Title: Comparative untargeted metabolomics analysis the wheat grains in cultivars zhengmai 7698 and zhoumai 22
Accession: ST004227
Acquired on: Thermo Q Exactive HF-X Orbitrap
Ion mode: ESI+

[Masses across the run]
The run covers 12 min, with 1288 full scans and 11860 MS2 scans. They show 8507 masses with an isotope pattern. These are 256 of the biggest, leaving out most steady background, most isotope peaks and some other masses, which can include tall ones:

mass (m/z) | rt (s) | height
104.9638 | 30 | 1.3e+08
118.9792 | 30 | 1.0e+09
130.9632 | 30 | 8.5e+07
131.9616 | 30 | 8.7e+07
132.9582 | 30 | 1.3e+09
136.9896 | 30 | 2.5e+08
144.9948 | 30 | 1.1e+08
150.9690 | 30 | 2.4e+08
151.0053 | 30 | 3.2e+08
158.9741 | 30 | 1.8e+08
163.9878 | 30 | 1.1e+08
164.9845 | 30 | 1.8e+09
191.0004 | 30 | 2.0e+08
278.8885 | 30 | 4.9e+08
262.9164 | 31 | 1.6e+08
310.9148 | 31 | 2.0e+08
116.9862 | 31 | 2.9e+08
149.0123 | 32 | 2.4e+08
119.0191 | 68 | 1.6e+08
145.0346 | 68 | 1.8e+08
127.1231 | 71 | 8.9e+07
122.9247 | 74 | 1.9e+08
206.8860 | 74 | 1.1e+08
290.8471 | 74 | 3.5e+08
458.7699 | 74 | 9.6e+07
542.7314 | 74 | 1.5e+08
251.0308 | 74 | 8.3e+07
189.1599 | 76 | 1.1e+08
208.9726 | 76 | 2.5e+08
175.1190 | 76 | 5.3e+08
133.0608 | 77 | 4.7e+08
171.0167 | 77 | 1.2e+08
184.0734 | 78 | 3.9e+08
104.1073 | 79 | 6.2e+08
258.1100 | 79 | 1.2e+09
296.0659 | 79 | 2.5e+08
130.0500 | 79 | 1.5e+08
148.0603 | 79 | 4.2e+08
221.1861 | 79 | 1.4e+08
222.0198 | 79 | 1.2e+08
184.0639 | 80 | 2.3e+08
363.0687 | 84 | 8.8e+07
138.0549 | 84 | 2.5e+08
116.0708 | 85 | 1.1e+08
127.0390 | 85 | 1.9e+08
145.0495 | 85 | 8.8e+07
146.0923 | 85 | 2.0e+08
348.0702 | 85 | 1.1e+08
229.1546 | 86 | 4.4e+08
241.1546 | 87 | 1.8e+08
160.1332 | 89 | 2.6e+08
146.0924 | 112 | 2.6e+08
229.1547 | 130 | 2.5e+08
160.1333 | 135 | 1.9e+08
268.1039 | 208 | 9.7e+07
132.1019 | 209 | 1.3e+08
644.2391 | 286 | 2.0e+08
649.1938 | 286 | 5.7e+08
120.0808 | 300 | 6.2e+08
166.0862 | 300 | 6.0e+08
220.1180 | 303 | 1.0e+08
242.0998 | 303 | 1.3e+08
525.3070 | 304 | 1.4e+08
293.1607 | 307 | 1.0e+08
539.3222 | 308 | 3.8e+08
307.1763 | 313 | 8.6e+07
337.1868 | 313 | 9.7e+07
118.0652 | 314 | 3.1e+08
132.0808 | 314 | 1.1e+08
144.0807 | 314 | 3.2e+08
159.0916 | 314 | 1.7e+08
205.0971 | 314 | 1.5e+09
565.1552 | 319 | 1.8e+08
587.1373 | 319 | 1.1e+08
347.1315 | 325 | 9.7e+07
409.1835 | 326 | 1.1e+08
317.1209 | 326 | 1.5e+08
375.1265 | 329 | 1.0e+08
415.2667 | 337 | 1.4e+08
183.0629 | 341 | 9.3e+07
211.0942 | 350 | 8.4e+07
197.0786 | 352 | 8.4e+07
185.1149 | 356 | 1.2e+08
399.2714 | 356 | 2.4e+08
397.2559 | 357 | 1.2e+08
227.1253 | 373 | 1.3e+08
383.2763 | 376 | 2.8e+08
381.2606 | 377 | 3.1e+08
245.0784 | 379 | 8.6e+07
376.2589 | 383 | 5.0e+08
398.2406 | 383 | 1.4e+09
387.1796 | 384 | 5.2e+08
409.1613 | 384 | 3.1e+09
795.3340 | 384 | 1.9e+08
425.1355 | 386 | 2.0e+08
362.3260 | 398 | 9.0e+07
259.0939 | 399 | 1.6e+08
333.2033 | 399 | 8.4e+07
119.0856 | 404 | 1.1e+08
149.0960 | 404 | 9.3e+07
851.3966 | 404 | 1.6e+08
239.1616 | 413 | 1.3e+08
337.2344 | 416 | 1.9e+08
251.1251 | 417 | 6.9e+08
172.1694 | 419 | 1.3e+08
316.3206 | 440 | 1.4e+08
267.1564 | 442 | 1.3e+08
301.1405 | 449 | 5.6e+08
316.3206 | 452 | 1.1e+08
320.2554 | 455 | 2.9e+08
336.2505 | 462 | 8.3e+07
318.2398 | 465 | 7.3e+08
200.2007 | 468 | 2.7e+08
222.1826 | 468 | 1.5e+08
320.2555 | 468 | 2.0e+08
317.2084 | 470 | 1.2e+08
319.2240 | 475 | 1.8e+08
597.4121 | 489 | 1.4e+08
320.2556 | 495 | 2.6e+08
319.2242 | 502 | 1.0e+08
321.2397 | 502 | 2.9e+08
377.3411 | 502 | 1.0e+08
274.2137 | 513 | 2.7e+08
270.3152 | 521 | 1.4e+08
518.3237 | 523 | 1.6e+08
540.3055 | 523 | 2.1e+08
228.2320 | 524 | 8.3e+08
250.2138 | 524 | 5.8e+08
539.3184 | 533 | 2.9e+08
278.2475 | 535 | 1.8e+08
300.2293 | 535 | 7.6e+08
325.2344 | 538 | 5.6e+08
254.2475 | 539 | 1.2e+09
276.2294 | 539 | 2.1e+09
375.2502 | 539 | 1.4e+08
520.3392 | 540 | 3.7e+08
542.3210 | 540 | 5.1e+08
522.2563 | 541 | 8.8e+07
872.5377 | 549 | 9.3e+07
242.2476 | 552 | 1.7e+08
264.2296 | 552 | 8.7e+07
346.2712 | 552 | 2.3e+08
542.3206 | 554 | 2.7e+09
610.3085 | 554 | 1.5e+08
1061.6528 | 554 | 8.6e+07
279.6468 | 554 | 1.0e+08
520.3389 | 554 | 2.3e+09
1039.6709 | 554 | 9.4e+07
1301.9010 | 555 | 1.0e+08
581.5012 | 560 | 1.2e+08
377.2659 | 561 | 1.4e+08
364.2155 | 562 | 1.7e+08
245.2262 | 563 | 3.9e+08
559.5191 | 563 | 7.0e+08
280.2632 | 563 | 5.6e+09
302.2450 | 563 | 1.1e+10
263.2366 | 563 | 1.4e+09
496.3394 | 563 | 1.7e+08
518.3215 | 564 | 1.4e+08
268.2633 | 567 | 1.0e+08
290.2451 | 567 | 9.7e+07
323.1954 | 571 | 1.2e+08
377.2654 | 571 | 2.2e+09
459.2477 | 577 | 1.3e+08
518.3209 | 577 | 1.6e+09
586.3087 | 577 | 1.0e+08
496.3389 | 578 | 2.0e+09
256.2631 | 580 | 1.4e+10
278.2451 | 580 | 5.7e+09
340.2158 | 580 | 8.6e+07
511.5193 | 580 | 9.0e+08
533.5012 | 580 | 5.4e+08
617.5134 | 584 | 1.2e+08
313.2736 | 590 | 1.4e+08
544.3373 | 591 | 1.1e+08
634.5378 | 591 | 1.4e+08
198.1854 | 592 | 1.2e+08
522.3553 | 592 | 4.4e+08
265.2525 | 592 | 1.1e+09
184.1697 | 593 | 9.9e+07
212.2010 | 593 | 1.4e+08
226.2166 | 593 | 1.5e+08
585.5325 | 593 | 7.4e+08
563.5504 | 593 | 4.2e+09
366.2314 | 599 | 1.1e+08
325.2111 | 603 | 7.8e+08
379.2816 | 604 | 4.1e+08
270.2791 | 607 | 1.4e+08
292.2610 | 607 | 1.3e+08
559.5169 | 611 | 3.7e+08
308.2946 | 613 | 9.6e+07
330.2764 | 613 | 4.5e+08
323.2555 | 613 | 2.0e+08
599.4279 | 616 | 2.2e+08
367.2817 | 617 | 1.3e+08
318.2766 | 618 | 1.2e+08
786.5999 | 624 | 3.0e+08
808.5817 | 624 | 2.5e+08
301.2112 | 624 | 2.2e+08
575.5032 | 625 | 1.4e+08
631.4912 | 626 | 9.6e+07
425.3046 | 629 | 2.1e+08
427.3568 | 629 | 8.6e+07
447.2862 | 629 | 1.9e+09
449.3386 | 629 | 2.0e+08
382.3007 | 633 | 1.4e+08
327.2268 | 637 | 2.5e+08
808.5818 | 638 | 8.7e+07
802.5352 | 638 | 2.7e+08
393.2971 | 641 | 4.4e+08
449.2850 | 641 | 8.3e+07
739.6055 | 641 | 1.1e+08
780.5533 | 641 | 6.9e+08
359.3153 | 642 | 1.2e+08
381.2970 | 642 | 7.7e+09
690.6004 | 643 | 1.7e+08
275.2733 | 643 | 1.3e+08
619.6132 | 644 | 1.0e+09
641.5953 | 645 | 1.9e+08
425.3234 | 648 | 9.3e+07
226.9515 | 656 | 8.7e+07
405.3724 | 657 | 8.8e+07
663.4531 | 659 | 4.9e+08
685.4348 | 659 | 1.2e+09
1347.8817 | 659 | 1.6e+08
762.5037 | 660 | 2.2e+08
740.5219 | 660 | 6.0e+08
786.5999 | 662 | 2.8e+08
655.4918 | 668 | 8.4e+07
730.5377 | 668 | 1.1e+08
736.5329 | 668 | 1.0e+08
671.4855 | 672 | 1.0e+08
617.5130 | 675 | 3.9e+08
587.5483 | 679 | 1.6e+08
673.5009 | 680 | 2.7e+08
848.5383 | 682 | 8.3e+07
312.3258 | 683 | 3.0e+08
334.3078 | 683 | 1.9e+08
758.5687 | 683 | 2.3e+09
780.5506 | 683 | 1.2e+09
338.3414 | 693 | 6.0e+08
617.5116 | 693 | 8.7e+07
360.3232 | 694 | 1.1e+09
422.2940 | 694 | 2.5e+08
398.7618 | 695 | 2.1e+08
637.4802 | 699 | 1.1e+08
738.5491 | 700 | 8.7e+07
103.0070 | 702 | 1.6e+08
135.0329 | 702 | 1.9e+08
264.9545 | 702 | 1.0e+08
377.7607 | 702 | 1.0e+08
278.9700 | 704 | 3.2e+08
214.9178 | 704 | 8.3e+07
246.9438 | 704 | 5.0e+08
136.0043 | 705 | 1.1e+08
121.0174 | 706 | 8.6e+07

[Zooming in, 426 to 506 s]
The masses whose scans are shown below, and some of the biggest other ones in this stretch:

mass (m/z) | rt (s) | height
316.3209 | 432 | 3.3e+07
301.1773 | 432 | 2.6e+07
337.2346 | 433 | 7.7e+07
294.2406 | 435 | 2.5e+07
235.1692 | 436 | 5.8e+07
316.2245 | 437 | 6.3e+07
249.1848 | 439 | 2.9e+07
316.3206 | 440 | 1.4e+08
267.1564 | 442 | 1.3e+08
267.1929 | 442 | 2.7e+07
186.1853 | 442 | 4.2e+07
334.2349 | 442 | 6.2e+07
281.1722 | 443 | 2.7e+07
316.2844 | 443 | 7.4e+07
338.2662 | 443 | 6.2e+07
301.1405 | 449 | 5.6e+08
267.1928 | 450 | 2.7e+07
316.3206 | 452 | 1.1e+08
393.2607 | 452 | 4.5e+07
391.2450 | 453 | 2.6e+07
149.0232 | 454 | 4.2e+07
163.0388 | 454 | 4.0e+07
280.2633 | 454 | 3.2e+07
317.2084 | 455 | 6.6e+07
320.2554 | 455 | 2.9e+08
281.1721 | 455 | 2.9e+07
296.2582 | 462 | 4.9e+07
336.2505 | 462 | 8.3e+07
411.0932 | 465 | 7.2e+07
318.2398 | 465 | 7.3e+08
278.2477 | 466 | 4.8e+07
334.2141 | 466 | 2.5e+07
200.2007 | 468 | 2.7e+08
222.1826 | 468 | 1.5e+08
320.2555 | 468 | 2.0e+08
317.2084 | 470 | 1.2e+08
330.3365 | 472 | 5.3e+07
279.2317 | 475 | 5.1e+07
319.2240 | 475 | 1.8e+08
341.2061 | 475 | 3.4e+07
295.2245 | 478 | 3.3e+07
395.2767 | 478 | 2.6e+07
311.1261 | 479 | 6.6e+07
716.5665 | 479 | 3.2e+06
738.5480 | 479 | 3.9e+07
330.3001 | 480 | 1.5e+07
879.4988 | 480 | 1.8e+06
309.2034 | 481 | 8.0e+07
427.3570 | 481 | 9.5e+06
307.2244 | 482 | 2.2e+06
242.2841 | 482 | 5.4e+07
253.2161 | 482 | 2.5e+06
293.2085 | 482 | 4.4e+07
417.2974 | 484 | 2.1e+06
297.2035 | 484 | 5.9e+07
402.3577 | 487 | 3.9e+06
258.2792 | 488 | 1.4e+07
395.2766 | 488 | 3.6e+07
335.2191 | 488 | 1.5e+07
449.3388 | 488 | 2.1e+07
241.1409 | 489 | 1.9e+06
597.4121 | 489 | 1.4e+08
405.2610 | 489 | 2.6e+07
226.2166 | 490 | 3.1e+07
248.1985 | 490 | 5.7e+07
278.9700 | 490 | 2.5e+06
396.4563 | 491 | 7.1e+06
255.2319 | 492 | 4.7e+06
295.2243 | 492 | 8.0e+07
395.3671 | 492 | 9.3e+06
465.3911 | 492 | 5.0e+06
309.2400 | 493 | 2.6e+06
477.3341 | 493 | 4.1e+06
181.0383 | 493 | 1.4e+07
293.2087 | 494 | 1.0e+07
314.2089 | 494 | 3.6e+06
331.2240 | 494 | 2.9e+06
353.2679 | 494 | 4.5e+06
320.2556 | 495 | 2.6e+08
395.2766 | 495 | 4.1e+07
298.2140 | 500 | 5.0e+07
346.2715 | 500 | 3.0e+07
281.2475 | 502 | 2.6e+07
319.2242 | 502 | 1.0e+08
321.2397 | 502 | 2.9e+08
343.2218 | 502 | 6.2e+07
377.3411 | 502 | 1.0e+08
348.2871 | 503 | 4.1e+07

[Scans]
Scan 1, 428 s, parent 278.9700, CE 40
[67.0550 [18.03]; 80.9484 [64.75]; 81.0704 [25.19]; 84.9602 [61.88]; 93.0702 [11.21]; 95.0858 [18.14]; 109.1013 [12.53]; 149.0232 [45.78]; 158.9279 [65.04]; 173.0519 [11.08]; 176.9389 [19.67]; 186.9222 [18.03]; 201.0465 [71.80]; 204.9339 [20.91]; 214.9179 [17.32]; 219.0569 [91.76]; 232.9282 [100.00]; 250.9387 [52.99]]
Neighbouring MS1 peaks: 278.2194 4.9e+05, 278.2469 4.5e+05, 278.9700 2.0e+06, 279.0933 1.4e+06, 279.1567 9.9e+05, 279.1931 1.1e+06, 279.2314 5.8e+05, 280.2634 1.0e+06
Precursor loses C2H4 to 250.9387, C2H6O to 232.9282. Low-mass fragments fit 67.0550 C5H7+. The spectrum may be mixed.

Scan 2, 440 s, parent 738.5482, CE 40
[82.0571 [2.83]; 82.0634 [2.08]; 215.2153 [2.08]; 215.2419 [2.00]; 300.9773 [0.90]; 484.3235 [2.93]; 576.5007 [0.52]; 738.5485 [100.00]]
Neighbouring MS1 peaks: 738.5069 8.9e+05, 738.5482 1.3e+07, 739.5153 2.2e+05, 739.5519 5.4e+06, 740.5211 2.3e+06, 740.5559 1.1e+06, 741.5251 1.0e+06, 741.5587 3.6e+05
Likely the lipid HexCer 34:1;O3 (C40H77NO9, [M+Na]+).

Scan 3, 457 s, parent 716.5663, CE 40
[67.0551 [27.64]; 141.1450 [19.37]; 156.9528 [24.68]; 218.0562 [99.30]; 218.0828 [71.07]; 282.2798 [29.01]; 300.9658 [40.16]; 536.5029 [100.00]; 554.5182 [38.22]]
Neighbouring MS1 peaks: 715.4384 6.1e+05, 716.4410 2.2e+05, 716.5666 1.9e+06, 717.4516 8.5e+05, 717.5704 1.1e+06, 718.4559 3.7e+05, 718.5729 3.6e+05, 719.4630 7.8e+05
This mass peaks at the same time as that of scan 2, and together they fit one molecule, C40H77NO9, as [M+Na]+ there and [M+H]+ here. The ion is then C40H78NO9+.

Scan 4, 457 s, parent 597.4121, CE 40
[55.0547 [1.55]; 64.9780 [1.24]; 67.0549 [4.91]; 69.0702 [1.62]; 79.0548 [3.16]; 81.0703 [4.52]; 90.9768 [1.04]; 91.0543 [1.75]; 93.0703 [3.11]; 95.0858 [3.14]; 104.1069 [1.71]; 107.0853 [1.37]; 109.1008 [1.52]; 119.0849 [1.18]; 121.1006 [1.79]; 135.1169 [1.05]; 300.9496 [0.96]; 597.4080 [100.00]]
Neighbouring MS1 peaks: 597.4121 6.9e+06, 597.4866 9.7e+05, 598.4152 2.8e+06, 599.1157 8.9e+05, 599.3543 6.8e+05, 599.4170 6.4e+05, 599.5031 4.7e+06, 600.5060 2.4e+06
Low-mass fragments fit 95.0858 C7H11+, 93.0703 C7H9+, 81.0703 C6H9+, 79.0548 C6H7+, 67.0549 C5H7+.

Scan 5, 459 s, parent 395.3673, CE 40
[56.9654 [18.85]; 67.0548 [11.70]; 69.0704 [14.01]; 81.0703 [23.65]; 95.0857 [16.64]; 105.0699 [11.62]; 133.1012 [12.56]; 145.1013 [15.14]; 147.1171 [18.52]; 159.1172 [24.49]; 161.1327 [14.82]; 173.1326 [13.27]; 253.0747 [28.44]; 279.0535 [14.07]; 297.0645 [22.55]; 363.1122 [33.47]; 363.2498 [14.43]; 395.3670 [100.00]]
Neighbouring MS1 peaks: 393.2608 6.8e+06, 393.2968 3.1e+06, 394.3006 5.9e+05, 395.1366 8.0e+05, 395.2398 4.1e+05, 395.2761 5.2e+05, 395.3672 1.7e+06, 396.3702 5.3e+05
Ion C29H47+, likely [M+H-2H2O]+ of C29H50O2; structure open. (p = 0.80) Class: Steroids and steroid derivatives. This scan alone may not settle the call. The spectrum may be mixed.

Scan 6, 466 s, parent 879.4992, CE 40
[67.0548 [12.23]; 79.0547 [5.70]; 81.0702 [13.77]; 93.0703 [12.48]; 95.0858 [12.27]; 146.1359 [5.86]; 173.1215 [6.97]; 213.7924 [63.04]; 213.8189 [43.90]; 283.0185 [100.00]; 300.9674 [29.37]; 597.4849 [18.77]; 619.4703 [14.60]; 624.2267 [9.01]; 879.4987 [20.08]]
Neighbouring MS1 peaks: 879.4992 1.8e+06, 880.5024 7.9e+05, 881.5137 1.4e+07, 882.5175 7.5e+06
Ion C45H77NaO13P+, likely [M+Na]+ of C45H77O13P; structure open. (p = 0.90) Class: Glycerophospholipids.

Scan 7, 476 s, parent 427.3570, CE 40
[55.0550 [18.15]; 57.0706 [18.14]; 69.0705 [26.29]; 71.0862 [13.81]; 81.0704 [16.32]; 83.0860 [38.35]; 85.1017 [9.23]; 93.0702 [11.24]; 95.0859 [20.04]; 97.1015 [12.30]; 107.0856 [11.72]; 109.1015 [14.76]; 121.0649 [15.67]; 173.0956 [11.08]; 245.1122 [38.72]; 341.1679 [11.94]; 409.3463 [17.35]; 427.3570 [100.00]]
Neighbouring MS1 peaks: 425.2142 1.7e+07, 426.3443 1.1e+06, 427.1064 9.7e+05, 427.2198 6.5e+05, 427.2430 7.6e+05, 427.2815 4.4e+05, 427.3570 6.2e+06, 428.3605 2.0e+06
Ion C29H47O2+, likely [M+H]+ of C29H46O2; structure open. (p = 0.90). Class: Steroids and steroid derivatives.
Candidates for C29H46O2 [M+H]+, with the chance of each:
6-Hydroxystigmasta-4,22-dien-3-one, CCC(C=CC(C)C1CCC2C3CC(O)C4=CC(=O)CCC4(C)C3CCC12C)C(C)C: 0.10
7-Oxostigmasterol, CCC(C=CC(C)C1CCC2C3C(=O)C=C4CC(O)CCC4(C)C3CCC12C)C(C)C: 0.10
CCC(C=CC(C)C1CCC2C3CC(=O)C4CC5OC5CC4(C)C3CCC12C)C(C)C: 0.07
CCC(C=CC(C)C1CCC2C3CC=C4CC(O)CC(=O)C4(C)C3CCC12C)C(C)C: 0.04
not listed: 0.69

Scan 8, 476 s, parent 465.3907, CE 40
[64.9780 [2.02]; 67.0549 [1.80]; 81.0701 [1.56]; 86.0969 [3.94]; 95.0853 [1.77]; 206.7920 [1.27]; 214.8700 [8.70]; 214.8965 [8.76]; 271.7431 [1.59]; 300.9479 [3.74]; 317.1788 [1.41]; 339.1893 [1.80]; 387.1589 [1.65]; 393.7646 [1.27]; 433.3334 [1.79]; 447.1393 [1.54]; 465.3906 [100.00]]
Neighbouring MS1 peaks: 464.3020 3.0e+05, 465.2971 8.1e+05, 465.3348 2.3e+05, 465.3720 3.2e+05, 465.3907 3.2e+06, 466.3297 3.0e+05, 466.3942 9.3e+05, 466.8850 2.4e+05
Low-mass fragments fit 95.0853 C7H11+, 86.0969 C5H12N+, 81.0701 C6H9+, 67.0549 C5H7+. Possible markers: 86.0969 (leucine or isoleucine immonium).

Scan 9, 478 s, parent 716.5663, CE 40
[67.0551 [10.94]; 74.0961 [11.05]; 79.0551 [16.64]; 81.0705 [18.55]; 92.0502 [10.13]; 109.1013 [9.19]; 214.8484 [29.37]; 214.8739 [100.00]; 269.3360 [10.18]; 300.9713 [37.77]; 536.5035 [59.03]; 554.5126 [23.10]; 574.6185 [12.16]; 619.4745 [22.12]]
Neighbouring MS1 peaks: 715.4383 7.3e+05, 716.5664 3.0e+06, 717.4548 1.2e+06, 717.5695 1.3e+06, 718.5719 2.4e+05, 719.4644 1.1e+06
This mass peaks at the same time as that of scan 2, and together they fit one molecule, C40H77NO9, as [M+Na]+ there and [M+H]+ here. So this ion is probably C40H78NO9+.

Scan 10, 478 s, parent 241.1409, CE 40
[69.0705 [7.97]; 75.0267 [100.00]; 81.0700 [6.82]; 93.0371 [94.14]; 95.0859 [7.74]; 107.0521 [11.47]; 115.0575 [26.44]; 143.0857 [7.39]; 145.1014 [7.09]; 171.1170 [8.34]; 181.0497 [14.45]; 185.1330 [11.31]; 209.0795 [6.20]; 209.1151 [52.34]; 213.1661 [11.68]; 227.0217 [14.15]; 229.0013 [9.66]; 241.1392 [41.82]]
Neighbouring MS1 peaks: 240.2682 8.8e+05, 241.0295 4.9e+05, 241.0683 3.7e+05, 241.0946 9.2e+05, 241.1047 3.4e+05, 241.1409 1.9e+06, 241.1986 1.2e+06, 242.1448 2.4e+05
Precursor loses CH4O to 209.1151. Low-mass fragments fit 69.0705 C5H9+. The spectrum may be mixed.

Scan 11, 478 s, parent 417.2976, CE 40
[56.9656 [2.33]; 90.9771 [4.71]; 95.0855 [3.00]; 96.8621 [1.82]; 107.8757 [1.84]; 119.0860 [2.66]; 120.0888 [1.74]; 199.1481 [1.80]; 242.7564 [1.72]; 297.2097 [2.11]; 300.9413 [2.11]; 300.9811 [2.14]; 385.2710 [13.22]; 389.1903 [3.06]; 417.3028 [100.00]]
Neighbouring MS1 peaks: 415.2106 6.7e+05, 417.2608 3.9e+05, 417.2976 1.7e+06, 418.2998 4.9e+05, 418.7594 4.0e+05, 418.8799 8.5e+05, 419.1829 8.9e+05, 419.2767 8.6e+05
Low-mass fragments fit 119.0860 C9H11+, 95.0855 C7H11+.

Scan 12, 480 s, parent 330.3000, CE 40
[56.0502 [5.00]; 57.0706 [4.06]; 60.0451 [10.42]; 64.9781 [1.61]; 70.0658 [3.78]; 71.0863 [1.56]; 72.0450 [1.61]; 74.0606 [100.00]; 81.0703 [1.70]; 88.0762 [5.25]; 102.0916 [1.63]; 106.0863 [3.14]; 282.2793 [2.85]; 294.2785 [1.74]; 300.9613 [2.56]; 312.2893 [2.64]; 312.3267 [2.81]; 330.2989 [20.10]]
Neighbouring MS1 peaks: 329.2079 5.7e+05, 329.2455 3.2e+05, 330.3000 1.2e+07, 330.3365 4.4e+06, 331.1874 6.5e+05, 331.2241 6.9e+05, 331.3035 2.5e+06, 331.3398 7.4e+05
Fragments: 88.0762 C4H10NO+, 74.0606 C3H8NO+, 60.0451 C2H6NO+. Composition C19H40NO3+; not identified further. (p = 1.00)

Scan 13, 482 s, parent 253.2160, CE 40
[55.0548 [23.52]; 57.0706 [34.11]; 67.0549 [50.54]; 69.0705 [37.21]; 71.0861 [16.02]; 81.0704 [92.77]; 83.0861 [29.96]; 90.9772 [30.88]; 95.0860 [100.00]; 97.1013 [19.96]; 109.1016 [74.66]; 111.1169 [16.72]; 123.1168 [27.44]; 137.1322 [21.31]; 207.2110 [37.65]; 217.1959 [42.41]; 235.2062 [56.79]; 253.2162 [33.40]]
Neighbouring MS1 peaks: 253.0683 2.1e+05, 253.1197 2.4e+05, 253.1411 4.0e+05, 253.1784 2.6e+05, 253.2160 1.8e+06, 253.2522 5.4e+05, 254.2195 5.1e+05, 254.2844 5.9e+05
Composition C16H29O2+; not identified further. (p = 1.00)

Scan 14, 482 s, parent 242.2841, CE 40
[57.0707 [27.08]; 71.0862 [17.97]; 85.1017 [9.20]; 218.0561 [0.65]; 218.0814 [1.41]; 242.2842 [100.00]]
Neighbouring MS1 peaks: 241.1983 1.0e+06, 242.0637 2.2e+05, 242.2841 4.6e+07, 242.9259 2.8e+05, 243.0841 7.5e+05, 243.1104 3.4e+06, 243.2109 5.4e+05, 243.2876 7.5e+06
Composition C16H36N+; not identified further. (p = 1.00) Class: Organonitrogen compounds.

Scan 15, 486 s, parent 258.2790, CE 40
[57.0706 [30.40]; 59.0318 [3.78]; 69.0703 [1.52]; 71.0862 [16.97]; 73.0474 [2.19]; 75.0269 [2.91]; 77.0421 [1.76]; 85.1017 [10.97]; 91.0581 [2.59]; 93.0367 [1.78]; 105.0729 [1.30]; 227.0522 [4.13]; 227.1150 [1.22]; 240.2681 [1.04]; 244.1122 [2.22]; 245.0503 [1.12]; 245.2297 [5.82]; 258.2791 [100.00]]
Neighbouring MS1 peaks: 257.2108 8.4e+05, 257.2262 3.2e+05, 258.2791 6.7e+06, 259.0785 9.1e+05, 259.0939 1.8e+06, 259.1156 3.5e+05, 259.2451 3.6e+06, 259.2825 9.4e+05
Composition C16H36NO+; not identified further. (p = 0.99)

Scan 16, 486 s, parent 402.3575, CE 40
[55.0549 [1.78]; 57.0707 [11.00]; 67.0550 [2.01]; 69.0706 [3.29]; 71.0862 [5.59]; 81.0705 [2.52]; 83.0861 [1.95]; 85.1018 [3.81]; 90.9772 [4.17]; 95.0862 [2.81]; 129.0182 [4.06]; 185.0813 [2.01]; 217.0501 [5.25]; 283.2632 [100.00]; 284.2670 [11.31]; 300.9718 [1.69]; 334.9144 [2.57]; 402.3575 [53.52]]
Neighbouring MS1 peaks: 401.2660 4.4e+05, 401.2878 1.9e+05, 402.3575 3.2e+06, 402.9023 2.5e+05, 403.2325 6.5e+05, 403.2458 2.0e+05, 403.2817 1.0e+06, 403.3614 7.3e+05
Composition C23H48NO4+; not identified further. (p = 0.99).
Candidates for C23H48NO4 [M]+, with the chance of each:
2-hexadecanoyloxyethyl-bis(2-hydroxyethyl)-methylazanium, CCCCCCCCCCCCCCCC(=O)OCC[N+](C)(CCO)CCO: 0.37
not listed: 0.63

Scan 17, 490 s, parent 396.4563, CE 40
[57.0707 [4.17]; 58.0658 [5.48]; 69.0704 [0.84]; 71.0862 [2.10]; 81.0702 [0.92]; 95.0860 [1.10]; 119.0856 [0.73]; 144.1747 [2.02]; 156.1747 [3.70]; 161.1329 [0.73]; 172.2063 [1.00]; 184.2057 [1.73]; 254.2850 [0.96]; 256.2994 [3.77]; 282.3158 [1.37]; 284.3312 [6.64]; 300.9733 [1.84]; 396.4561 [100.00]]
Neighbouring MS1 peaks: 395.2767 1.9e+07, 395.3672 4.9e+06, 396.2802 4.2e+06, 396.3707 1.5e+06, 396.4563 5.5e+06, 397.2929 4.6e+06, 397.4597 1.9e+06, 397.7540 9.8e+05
Assigned ions: 284.3312 C19H42N+, 256.2994 C17H38N+, 156.1747 C10H22N+, 71.0862 C5H11+, 58.0658 C3H8N+, 57.0707 C4H9+. Ion C27H58N+, likely [M]+ of C27H58N; structure open. (p = 0.95). Class: Organonitrogen compounds.
Candidates for C27H58N [M]+, with the chance of each:
decyl-methyl-dioctylazanium, CCCCCCCCCC[N+](C)(CCCCCCCC)CCCCCCCC: 0.44
not listed: 0.56

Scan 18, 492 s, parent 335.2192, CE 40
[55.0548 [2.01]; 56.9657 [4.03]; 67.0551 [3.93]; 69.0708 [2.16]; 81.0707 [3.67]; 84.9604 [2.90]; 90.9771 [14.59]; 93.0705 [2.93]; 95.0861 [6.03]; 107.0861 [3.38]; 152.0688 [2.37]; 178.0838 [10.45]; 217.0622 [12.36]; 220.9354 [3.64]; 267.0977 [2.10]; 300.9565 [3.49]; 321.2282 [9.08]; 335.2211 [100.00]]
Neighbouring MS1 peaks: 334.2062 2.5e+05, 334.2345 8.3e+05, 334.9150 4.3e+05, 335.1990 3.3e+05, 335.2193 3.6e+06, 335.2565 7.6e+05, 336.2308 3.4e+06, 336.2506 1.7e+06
Ion formula probably C18H32NaO4+. This spectrum alone may not be enough to confirm it.

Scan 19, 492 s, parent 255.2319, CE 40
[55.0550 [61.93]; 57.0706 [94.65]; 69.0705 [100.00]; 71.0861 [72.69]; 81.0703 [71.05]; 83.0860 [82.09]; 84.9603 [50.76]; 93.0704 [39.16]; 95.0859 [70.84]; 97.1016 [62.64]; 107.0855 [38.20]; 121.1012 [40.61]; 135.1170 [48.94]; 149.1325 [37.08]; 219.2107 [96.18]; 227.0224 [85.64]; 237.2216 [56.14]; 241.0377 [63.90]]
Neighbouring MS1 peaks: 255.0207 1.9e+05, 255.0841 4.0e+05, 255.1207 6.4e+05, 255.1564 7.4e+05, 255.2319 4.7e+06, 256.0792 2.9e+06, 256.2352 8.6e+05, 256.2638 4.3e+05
Composition C16H31O2+; not identified further. (p = 1.00) Class: Fatty Acyls.

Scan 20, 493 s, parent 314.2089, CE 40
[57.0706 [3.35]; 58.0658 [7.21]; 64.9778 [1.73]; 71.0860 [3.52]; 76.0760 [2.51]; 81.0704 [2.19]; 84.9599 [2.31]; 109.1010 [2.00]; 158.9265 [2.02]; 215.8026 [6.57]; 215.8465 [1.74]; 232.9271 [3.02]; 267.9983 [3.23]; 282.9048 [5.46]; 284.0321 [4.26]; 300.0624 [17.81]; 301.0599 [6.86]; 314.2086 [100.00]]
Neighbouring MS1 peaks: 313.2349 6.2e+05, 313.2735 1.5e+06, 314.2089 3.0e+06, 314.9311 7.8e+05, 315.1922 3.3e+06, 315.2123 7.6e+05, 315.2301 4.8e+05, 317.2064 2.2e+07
Low-mass fragments fit 81.0704 C6H9+, 76.0760 C3H10NO+, 71.0860 C5H11+, 58.0658 C3H8N+, 57.0706 C4H9+.

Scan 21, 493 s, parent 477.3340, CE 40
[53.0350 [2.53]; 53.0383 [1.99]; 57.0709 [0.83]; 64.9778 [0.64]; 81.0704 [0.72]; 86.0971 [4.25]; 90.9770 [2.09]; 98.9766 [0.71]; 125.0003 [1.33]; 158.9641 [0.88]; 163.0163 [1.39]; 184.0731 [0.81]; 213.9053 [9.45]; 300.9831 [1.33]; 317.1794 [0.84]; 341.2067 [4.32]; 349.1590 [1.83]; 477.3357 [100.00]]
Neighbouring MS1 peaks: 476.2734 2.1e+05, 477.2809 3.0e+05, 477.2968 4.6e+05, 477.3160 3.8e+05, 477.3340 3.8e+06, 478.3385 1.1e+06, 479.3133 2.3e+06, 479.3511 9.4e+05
Low-mass fragments fit 86.0971 C5H12N+, 81.0704 C6H9+, 53.0383 C4H5+.

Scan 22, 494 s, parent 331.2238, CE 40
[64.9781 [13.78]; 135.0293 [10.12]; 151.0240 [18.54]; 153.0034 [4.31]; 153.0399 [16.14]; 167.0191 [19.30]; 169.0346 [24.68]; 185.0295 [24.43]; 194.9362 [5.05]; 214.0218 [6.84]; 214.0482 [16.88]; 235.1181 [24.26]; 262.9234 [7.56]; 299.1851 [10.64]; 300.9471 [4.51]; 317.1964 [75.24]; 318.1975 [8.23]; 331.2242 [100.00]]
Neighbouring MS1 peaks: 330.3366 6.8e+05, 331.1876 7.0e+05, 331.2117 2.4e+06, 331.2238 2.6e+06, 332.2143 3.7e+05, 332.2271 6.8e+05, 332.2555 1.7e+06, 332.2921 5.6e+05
Ion formula probably C19H32NaO3+. Another ion of the same compound would help confirm this. Some main peaks are unassigned, so the spectrum may be mixed. The spectrum may be mixed.

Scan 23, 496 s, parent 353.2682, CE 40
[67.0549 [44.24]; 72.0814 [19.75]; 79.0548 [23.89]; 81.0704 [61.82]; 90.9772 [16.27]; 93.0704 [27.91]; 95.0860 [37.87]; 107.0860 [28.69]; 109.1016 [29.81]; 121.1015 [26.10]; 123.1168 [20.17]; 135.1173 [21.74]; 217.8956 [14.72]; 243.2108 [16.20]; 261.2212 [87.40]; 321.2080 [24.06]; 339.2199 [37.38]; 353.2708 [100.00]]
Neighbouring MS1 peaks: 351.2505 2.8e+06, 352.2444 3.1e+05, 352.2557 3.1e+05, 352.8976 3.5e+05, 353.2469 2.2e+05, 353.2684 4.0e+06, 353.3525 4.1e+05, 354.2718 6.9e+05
Tentatively the lipid MG 18:3 (C21H36O4, [M+H]+). (p = 0.56)

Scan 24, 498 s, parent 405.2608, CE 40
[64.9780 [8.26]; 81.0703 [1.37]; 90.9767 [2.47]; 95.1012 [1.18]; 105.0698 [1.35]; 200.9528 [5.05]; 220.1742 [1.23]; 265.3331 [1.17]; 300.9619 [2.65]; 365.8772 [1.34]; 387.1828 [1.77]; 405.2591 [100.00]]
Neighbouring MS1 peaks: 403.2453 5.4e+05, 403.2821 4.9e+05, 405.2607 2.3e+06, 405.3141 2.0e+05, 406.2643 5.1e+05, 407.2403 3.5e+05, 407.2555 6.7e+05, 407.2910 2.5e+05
Low-mass fragments fit 105.0698 C8H9+, 81.0703 C6H9+.

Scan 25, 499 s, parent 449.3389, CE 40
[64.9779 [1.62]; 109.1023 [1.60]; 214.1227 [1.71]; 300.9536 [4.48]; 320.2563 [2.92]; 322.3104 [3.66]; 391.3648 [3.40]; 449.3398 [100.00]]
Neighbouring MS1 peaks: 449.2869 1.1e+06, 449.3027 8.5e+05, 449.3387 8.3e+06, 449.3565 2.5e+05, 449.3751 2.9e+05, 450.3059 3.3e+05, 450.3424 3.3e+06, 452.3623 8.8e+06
Composition C29H46NaO2+; not identified further. Another ion of the same compound would help confirm this.

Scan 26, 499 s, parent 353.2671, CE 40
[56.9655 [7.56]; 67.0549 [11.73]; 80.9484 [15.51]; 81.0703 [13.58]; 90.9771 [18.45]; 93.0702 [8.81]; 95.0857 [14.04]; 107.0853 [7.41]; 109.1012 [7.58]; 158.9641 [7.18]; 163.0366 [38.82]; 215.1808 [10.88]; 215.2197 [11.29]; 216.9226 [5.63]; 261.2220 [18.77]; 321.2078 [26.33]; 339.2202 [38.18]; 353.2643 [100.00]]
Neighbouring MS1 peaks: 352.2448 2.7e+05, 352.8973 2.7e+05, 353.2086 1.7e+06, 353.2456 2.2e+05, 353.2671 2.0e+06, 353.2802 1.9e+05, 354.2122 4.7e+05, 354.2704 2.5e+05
Low-mass fragments fit 109.1012 C8H13+, 95.0857 C7H11+, 93.0702 C7H9+, 81.0703 C6H9+, 67.0549 C5H7+. The spectrum may be mixed.

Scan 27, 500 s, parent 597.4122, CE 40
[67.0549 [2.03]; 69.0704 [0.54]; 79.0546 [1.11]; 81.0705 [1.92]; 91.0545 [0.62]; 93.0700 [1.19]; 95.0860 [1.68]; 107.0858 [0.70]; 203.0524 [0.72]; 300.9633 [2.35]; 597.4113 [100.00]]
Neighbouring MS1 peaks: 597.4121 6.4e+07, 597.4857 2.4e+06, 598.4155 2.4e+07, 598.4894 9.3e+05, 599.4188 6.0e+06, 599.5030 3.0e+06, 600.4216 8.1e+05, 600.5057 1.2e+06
Fragment formulas: 203.0524 C6H12NaO6+, 95.0860 C7H11+, 93.0700 C7H9+, 81.0705 C6H9+, 79.0546 C6H7+, 67.0549 C5H7+. Composition C35H58NaO6+; not identified further. (p = 0.96)

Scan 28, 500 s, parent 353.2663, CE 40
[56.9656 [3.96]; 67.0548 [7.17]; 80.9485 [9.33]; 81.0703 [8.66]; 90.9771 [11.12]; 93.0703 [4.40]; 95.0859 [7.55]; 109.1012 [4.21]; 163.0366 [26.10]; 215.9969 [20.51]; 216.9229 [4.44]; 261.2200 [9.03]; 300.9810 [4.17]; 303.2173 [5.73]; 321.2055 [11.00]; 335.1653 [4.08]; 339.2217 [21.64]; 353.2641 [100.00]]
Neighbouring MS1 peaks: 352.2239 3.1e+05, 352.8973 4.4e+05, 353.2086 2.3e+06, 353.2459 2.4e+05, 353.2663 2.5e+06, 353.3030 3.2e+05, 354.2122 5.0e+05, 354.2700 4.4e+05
Low-mass fragments fit 109.1012 C8H13+, 95.0859 C7H11+, 93.0703 C7H9+, 81.0703 C6H9+, 67.0548 C5H7+. The spectrum may be mixed.

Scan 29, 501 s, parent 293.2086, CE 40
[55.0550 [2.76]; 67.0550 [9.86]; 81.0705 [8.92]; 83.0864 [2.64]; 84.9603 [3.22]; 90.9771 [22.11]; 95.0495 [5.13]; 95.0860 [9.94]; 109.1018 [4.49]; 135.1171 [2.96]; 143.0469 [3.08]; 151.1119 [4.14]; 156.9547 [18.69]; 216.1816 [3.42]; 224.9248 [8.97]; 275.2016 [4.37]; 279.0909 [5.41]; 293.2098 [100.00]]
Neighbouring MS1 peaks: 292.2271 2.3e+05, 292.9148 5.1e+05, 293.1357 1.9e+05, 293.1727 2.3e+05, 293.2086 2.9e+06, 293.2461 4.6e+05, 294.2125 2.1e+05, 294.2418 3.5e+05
Low-mass fragments fit 109.1018 C8H13+, 95.0860 C7H11+, 81.0705 C6H9+, 67.0550 C5H7+, 55.0550 C4H7+.

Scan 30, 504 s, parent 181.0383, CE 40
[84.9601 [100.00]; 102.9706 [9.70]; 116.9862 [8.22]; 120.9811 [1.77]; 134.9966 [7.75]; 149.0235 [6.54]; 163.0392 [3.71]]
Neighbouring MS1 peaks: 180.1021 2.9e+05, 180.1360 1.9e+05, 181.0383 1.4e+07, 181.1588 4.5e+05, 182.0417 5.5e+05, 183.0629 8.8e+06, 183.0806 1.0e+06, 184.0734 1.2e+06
Likely inorganic or metal-containing ion. (p = 0.80)

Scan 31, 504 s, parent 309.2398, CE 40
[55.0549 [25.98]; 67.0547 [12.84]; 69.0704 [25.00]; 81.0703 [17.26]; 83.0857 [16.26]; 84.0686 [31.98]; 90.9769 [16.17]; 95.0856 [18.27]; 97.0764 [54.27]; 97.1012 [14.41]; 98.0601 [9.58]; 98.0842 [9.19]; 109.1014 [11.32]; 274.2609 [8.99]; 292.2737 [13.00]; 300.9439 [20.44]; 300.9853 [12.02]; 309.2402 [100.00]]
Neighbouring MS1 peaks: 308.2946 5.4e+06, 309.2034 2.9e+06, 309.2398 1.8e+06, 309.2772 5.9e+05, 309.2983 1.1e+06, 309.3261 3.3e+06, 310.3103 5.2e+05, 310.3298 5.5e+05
Ranked ion formulas (unconfirmed): C15H29N6O+ 0.38. Low-mass fragments fit 97.0764 C5H9N2+, 95.0856 C7H11+, 81.0703 C6H9+, 69.0704 C5H9+, 55.0549 C4H7+. The spectrum may be mixed.

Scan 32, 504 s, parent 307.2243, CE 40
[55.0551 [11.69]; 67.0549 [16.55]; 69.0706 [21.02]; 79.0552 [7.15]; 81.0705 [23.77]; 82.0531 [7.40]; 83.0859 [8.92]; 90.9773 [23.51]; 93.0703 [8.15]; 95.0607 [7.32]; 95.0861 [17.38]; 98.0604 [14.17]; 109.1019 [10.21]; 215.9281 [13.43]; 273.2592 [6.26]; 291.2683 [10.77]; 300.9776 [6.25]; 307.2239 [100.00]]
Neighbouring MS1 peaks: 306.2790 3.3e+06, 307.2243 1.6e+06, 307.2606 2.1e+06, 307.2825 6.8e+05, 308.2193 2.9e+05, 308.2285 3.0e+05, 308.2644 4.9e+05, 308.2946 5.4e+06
Ion formula probably C17H32NaO3+. (p = 0.51) The spectrum may be mixed.

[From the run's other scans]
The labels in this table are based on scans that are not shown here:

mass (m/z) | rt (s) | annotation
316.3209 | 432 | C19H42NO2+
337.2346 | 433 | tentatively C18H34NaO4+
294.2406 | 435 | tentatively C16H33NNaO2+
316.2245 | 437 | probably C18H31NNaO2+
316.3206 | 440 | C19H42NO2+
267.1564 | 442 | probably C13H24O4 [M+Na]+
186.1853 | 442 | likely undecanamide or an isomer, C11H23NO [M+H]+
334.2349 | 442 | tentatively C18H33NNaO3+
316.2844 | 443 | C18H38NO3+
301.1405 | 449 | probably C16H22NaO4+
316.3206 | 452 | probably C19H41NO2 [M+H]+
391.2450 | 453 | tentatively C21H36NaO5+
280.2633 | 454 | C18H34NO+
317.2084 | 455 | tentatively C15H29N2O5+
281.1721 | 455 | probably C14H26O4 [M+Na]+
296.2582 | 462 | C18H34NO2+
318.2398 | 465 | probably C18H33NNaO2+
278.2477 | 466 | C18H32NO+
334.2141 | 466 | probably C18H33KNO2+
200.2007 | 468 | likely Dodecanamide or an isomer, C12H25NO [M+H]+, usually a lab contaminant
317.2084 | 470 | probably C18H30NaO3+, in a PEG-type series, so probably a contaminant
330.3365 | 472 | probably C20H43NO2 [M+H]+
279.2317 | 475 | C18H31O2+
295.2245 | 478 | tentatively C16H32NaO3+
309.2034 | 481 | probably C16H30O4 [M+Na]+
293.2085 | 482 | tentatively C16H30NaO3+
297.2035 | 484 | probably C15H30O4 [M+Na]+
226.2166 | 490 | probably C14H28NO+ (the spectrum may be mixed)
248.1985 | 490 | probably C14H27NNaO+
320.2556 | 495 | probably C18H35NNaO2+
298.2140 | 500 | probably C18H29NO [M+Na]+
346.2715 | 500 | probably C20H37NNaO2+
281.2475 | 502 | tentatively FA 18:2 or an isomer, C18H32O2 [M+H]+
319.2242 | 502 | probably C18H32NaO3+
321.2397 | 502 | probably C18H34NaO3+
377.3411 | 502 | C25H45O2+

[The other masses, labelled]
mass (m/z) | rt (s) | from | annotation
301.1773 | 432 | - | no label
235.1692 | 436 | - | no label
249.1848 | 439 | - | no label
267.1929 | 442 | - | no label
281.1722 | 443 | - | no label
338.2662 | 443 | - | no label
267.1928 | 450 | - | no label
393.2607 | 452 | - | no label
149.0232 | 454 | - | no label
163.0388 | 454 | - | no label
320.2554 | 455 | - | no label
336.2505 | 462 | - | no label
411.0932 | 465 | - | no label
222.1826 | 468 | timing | probably [M+Na]+ of the molecule that gives 200.2007 (likely Dodecanamide or an isomer), usually a lab contaminant
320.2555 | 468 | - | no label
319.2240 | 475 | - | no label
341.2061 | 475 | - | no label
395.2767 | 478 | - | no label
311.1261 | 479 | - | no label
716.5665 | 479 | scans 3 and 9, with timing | probably [M+H]+ of the molecule that gives 738.5480 (likely HexCer 34:1;O3)
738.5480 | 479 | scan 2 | likely HexCer 34:1;O3, C40H77NO9 [M+Na]+
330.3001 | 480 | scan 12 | C19H40NO3+
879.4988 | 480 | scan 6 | probably C45H77O13P [M+Na]+
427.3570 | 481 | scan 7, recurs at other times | probably C29H46O2 [M+H]+ (perhaps background, or a peak's tail)
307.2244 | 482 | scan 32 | tentatively C17H32NaO3+ (the spectrum may be mixed)
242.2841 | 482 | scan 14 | C16H36N+
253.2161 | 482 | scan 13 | C16H29O2+
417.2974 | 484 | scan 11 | no label
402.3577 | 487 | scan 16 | C23H48NO4+
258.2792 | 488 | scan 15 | C16H36NO+
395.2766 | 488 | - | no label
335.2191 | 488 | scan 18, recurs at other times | tentatively C18H32NaO4+ (perhaps background, or a peak's tail)
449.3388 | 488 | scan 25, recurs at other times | probably C29H46NaO2+ (perhaps background, or a peak's tail)
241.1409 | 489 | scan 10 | no label
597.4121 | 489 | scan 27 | C35H58NaO6+
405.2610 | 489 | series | likely an ethoxylated polymer, in a series with steps of C2H4O
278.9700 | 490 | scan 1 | no label
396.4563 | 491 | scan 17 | probably C27H58N [M]+
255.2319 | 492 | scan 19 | C16H31O2+
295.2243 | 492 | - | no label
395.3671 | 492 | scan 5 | probably C29H50O2 [M+H-2H2O]+ (the spectrum may be mixed)
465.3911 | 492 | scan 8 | no label
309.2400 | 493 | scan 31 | no label
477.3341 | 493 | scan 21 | no label
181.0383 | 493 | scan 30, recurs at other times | probably an inorganic or metal-containing ion (perhaps background, or a peak's tail)
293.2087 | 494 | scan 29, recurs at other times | no label (perhaps background, or a peak's tail)
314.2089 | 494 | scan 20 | no label
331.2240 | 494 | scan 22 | tentatively C19H32NaO3+ (the spectrum may be mixed)
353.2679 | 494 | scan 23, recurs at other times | tentatively MG 18:3, C21H36O4 [M+H]+ (perhaps background, or a peak's tail)
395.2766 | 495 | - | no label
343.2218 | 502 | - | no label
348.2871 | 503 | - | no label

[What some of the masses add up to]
- At 468 s, 2 masses probably come from one molecule, likely Dodecanamide or an isomer (C12H25NO), usually a lab contaminant: 200.2007 [M+H]+ and 222.1826 [M+Na]+.
- At 479 s, 2 masses probably come from one molecule, likely HexCer 34:1;O3 (C40H77NO9): 738.5480 [M+Na]+ and 716.5665 [M+H]+.